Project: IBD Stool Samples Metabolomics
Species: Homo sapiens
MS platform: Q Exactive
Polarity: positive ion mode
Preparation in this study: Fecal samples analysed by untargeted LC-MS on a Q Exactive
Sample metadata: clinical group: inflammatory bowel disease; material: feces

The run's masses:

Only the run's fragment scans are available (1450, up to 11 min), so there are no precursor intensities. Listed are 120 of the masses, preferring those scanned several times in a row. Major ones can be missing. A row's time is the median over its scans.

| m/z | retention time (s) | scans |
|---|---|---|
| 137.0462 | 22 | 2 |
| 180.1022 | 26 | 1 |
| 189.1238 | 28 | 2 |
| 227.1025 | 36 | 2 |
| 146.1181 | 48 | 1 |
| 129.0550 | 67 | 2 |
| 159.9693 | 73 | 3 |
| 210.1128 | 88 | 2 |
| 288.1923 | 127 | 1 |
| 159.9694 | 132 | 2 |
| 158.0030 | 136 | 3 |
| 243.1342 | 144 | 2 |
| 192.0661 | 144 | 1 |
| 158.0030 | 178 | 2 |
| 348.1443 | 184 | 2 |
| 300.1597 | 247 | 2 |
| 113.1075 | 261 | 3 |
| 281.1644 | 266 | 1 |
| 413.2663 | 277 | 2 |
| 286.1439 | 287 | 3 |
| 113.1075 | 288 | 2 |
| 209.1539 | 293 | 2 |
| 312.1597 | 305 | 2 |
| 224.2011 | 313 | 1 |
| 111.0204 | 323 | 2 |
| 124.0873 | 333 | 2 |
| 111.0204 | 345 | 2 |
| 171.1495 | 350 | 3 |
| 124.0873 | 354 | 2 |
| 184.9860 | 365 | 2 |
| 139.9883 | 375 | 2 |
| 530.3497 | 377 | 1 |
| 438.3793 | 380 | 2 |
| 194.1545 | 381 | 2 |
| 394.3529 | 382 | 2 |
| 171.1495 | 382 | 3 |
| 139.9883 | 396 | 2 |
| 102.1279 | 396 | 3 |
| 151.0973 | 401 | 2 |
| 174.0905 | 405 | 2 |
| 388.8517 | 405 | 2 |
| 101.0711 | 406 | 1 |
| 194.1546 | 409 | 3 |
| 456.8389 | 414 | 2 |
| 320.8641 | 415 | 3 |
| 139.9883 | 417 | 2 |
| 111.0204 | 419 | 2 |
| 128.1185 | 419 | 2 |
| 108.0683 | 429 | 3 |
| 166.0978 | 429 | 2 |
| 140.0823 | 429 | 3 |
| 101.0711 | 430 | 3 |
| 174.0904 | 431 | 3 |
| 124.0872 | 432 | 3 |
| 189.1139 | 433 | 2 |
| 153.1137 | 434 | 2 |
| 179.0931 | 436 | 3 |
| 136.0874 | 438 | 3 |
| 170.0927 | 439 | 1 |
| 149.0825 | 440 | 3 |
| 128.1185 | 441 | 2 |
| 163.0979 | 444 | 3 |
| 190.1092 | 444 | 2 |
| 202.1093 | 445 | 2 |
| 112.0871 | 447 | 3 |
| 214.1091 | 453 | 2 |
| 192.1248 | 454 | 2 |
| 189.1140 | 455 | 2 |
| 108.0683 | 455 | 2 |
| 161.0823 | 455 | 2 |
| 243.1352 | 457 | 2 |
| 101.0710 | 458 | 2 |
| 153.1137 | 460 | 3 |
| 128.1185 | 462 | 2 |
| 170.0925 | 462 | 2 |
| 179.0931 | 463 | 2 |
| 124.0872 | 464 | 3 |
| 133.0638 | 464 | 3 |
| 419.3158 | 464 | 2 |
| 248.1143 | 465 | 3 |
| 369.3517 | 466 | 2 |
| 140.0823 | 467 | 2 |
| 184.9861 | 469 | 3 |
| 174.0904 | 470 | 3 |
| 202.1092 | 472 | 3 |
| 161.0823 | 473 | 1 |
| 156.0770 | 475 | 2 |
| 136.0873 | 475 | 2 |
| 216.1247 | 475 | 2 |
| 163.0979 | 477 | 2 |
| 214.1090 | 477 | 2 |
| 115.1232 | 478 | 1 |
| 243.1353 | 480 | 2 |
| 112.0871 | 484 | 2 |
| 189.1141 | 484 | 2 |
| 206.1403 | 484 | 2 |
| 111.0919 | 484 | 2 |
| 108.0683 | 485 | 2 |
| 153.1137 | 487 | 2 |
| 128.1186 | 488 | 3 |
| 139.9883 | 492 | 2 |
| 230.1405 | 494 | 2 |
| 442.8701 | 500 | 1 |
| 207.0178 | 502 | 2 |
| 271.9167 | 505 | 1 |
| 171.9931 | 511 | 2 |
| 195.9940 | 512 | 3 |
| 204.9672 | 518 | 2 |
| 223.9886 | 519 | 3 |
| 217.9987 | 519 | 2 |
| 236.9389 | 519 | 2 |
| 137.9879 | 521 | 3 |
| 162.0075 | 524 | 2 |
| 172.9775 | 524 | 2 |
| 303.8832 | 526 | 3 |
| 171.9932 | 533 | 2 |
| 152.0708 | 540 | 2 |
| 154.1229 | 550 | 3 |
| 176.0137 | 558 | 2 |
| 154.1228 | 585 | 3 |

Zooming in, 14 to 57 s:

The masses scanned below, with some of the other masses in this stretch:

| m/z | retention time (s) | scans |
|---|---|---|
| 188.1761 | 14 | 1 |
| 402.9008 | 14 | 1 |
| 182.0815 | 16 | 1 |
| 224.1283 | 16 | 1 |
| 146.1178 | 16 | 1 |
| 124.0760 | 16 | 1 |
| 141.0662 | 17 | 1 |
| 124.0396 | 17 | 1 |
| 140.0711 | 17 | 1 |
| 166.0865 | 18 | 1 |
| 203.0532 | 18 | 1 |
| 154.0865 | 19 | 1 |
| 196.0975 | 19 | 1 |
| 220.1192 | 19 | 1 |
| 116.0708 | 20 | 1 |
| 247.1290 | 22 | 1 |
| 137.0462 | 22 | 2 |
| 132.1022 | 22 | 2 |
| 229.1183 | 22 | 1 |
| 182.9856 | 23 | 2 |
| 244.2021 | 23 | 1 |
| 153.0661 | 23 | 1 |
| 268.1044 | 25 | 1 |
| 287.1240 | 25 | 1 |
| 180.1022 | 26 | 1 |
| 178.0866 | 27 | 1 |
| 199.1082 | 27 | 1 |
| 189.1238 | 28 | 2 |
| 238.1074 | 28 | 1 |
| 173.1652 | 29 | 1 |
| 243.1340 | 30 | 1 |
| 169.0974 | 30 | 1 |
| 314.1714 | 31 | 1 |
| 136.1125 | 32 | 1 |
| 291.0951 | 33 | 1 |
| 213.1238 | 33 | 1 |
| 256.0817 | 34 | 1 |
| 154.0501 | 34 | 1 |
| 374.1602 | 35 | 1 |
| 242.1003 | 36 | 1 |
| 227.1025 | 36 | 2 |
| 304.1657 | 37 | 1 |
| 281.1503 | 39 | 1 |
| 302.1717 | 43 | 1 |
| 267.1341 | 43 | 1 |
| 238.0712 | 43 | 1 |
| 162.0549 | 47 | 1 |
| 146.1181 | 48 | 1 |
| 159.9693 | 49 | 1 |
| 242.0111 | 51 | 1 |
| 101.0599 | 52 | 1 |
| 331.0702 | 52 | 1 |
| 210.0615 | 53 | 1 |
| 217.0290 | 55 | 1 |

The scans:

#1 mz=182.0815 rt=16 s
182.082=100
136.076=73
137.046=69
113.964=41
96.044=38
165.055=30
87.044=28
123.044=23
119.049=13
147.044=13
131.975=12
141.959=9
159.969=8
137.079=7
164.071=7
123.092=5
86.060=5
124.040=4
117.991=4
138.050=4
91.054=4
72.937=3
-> [M+H]+ of C9H11NO3; best candidate, uncertain: Tyrosine, NC(Cc1ccc(O)cc1)C(=O)O. Confidence 0.67.
Candidates for C9H11NO3 [M+H]+, with the chance of each: Tyrosine, NC(Cc1ccc(O)cc1)C(=O)O 67%; other 33%
Peak assignments: 86.060 C4H8NO+; 87.044 C4H7O2+; 91.054 C7H7+; 96.044 C5H6NO+; 119.049 C8H7O+; 123.044 C7H7O2+; 124.040 C6H6NO2+; 136.076 C8H10NO+; 147.044 C9H7O2+; 164.071 C9H10NO2+; 165.055 C9H9O3+; 182.082 C9H12NO3+ precursor

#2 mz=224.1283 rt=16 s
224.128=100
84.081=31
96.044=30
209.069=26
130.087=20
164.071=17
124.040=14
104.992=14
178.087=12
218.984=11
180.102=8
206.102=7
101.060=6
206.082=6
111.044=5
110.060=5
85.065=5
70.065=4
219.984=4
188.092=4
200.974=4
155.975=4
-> Tentative composition C12H18NO3+. Confidence 0.84.
Peak assignments: 70.065 C4H8N+; 84.081 C5H10N+; 85.065 C5H9O+; 96.044 C5H6NO+; 101.060 C5H9O2+; 110.060 C6H8NO+; 111.044 C6H7O2+; 124.040 C6H6NO2+; 130.087 C6H12NO2+; 164.071 C9H10NO2+; 178.087 C10H12NO2+; 180.102 C10H14NO2+; 224.128 C12H18NO3+ precursor

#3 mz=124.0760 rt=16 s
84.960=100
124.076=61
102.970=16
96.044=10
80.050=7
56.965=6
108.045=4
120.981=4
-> Composition C7H10NO+; not identified further. A better scan would help confirm this.

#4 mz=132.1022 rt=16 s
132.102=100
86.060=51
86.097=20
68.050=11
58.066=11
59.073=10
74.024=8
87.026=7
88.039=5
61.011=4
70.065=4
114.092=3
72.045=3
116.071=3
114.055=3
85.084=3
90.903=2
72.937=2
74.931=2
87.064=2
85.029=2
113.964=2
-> Ion C6H14NO2+, likely [M+H]+ of C6H13NO2; structure open. Confidence 0.81.
Peak assignments: 58.066 C3H8N+; 68.050 C4H6N+; 70.065 C4H8N+; 72.045 C3H6NO+; 74.024 C2H4NO2+; 86.060 C4H8NO+; 86.097 C5H12N+; 88.039 C3H6NO2+; 114.092 C6H12NO+; 116.071 C5H10NO2+; 132.102 C6H14NO2+ precursor

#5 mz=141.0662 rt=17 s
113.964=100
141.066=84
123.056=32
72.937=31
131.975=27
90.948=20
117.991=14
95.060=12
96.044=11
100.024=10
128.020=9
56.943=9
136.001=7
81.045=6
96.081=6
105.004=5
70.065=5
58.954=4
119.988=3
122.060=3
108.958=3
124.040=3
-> Ion C6H9N2O2+, likely [M+H]+ of C6H8N2O2; structure open. Much of the strong signal is not assigned to this ion.

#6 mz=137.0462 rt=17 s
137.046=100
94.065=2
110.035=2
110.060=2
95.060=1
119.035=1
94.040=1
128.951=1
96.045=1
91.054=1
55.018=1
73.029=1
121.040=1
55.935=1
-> Composition C5H5N4O+; not identified further.

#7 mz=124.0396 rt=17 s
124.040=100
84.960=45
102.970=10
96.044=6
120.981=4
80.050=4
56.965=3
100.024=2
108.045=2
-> Comes out with scan 5, and together they fit one molecule, C6H8N2O2, as [M+H]+ there and [M+H-NH3]+ here. The ion is then C6H6NO2+.

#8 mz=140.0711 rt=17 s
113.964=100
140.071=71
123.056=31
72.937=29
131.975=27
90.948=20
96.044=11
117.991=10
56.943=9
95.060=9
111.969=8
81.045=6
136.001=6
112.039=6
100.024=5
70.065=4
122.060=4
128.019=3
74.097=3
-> Tentative composition C7H10NO2+. The call may need more than this one scan. Much of the strong signal is not assigned to this ion.

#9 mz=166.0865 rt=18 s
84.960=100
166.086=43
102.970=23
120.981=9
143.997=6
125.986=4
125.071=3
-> Composition C9H12NO2+; not identified further. Much of the strong signal is not assigned to this ion.

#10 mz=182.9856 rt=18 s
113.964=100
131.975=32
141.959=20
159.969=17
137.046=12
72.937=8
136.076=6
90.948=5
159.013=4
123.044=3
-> Likely inorganic or metal-containing ion. Confidence 0.80.

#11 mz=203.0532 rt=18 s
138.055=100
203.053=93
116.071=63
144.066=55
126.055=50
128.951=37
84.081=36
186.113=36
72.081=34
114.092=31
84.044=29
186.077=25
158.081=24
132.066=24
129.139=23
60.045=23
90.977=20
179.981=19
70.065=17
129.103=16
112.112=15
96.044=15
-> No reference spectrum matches. No formula scored well. By mass alone: 138.055 C7H8NO2+, 126.055 C6H8NO2+, 96.044 C5H6NO+, 84.044 C4H6NO+, 60.045 C2H6NO+.

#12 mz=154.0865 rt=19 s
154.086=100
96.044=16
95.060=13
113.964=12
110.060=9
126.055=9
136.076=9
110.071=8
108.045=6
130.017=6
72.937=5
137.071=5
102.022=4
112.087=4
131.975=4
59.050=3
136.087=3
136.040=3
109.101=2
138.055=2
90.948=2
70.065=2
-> Tentative composition C8H12NO2+.

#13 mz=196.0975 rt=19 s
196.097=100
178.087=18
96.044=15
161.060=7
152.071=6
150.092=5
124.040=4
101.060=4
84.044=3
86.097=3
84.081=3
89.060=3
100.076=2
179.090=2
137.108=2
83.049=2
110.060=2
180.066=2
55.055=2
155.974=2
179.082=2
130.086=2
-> Composition C10H14NO3+; not identified further. A better scan would help confirm this. Confidence 0.94.
Peak assignments: 55.055 C4H7+; 83.049 C5H7O+; 84.044 C4H6NO+; 84.081 C5H10N+; 89.060 C4H9O2+; 96.044 C5H6NO+; 100.076 C5H10NO+; 101.060 C5H9O2+; 110.060 C6H8NO+; 124.040 C6H6NO2+; 130.086 C6H12NO2+; 150.092 C9H12NO+; 152.071 C8H10NO2+; 161.060 C10H9O2+; 178.087 C10H12NO2+; 180.066 C9H10NO3+; 196.097 C10H14NO3+ precursor

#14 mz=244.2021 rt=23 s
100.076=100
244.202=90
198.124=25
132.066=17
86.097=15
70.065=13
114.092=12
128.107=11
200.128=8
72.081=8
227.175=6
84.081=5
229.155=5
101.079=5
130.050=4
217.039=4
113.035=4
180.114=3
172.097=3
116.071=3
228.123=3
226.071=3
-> Ion C12H26N3O2+, likely [M+H]+ of C12H25N3O2; structure open. Confidence 0.89.
Candidates for C12H25N3O2 [M+H]+, with the chance of each: CCC(=O)NCCCCNCCCNC(C)=O (in silico) 6%; CC(=O)NCCCCCNCCCNC(C)=O (in silico) 6%; other 88%
Peak assignments: 70.065 C4H8N+; 72.081 C4H10N+; 84.081 C5H10N+; 86.097 C5H12N+; 100.076 C5H10NO+; 114.092 C6H12NO+; 128.107 C7H14NO+; 227.175 C12H23N2O2+; 244.202 C12H26N3O2+ precursor

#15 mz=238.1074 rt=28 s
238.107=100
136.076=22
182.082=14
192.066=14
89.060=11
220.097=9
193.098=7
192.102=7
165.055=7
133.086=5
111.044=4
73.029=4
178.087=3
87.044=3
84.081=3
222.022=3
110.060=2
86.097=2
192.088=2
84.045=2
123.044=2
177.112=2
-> Tentatively 3-(4-hydroxyphenyl)-2-(propanoylamino)propanoic acid, CCC(=O)NC(Cc1ccc(O)cc1)C(=O)O or a related isomer (C12H15NO4, [M+H]+). Confidence 0.64. Class: Carboxylic acids and derivatives.
Candidates for C12H15NO4 [M+H]+, with the chance of each: 3-(4-hydroxyphenyl)-2-(propanoylamino)propanoic acid, CCC(=O)NC(Cc1ccc(O)cc1)C(=O)O 41%; other 59%
Peak assignments: 73.029 C3H5O2+; 84.045 C4H6NO+; 84.081 C5H10N+; 86.097 C5H12N+; 87.044 C4H7O2+; 89.060 C4H9O2+; 110.060 C6H8NO+; 111.044 C6H7O2+; 123.044 C7H7O2+; 133.086 C6H13O3+; 136.076 C8H10NO+; 165.055 C9H9O3+; 178.087 C10H12NO2+; 182.082 C9H12NO3+; 192.066 C10H10NO3+; 192.102 C11H14NO2+; 220.097 C12H14NO3+; 238.107 C12H16NO4+ precursor

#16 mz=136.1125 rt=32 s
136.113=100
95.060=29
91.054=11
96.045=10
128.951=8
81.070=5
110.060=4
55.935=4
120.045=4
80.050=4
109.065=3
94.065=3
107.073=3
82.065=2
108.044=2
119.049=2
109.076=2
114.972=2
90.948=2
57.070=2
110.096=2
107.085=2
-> Composition C9H14N+; not identified further.

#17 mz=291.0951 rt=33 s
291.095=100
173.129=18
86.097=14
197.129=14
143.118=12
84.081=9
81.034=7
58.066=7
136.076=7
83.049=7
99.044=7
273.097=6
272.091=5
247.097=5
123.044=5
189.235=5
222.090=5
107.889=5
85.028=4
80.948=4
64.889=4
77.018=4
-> Tentative composition C12H16N2NaO5+. This ion alone may not settle the call.

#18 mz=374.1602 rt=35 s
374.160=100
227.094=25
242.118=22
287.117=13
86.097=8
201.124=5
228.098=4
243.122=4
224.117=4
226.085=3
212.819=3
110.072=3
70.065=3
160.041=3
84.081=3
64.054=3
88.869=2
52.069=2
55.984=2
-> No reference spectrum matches. No formula scored well. Losses from the precursor: C5H8O4 to 242.118. By mass alone: 110.072 C5H8N3+, 86.097 C5H12N+, 84.081 C5H10N+, 70.065 C4H8N+.

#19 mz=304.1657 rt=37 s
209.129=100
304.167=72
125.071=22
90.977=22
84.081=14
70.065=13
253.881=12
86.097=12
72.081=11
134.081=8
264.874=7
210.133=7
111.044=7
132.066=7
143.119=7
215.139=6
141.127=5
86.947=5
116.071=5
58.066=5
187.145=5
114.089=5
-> Ion C16H22N3O3+, likely [M+H]+ of C16H21N3O3; structure open. A better scan would help confirm this. Confidence 0.84.
Peak assignments: 58.066 C3H8N+; 70.065 C4H8N+; 72.081 C4H10N+; 84.081 C5H10N+; 86.097 C5H12N+; 111.044 C6H7O2+; 116.071 C5H10NO2+; 125.071 C6H9N2O+; 132.066 C5H10NO3+; 134.081 C5H12NO3+; 141.127 C9H17O+; 143.119 C7H15N2O+; 209.129 C11H17N2O2+; 215.139 C10H19N2O3+; 304.167 C16H22N3O3+ precursor

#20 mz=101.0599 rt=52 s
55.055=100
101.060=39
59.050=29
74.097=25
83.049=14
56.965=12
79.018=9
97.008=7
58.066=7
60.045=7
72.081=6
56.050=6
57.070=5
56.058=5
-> [M+H]+ of C5H8O2; best candidate, uncertain: 5-valerolactone, O=C1CCCCO1. Confidence 0.60. Class: Lactones. A better scan would help confirm this.
Candidates for C5H8O2 [M+H]+, with the chance of each: 5-valerolactone, O=C1CCCCO1 60%; Gamma-Valerolactone, CC1CCC(=O)O1 5%; other 35%
Peak assignments: 55.055 C4H7+; 57.070 C4H9+; 59.050 C3H7O+; 83.049 C5H7O+; 101.060 C5H9O2+ precursor

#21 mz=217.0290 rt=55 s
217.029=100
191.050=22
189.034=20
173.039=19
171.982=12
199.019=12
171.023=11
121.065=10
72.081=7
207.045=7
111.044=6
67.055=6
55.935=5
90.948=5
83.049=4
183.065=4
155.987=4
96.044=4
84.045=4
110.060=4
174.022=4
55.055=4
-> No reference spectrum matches. No formula scored well. Losses from the precursor: H2O to 199.019, CO to 189.034, CO2 to 173.039, CH2O2 to 171.023. By mass alone: 111.044 C6H7O2+, 110.060 C6H8NO+, 96.044 C5H6NO+, 84.045 C4H6NO+, 83.049 C5H7O+, 67.055 C5H7+, 55.055 C4H7+.

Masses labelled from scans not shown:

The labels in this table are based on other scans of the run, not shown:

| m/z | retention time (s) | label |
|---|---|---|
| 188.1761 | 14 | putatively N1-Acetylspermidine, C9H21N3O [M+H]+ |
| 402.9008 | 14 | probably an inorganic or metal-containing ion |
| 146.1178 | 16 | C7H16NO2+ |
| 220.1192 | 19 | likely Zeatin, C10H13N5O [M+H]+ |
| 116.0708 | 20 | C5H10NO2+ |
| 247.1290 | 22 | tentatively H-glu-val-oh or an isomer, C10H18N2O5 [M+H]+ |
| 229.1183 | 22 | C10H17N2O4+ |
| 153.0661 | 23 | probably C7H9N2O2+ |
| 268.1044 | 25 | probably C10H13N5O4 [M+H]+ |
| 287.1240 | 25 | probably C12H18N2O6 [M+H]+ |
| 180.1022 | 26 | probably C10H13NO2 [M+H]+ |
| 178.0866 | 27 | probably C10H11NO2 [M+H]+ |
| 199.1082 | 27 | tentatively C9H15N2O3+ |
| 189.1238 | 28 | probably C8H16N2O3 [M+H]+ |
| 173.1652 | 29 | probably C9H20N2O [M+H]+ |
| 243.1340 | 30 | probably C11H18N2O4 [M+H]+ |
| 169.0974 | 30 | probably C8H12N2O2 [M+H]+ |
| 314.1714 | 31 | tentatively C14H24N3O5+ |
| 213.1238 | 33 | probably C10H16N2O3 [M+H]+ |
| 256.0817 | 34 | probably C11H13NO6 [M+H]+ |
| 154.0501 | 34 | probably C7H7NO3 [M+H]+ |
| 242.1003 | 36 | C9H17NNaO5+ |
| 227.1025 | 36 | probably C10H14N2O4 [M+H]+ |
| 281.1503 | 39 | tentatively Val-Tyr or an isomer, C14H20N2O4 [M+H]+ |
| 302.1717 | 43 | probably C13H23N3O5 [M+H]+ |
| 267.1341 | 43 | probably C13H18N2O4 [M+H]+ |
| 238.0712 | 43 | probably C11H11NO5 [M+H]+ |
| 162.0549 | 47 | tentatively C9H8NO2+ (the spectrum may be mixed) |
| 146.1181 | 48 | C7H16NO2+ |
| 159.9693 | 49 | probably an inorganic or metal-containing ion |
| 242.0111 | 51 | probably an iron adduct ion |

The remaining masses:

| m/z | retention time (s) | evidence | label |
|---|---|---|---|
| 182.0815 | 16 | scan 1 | tentatively Tyrosine, C9H11NO3 [M+H]+ |
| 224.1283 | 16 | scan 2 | tentatively C12H18NO3+ |
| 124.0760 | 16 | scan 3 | probably C7H10NO+ |
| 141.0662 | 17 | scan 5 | probably C6H8N2O2 [M+H]+ (the spectrum may be mixed) |
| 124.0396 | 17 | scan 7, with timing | probably [M+H-NH3]+ of the molecule that gives 141.0662 (C6H8N2O2) |
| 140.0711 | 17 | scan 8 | tentatively C7H10NO2+ (the spectrum may be mixed) |
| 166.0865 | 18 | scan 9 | probably C9H12NO2+ (the spectrum may be mixed) |
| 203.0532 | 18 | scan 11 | unknown |
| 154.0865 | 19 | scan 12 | tentatively C8H12NO2+ |
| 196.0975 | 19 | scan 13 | probably C10H14NO3+ |
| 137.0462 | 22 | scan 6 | probably C5H5N4O+ |
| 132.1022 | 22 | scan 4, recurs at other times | probably C6H13NO2 [M+H]+ (perhaps background, or a peak's tail) |
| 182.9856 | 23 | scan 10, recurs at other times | probably an inorganic or metal-containing ion (perhaps background, or a peak's tail) |
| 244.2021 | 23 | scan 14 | probably C12H25N3O2 [M+H]+ |
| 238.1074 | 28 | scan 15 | tentatively 3-(4-hydroxyphenyl)-2-(propanoylamino)propanoic acid or an isomer, C12H15NO4 [M+H]+ |
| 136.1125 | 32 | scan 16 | probably C9H14N+ |
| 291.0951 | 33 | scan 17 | tentatively C12H16N2NaO5+ |
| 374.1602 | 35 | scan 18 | unknown |
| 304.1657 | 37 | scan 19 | probably C16H21N3O3 [M+H]+ |
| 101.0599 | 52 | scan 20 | tentatively 5-valerolactone, C5H8O2 [M+H]+ |
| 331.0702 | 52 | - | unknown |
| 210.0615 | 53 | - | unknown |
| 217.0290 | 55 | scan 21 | unknown |

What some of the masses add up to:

- At 17 s, 2 masses probably come from one molecule, C6H8N2O2: 141.0662 [M+H]+ and 124.0396 [M+H-NH3]+.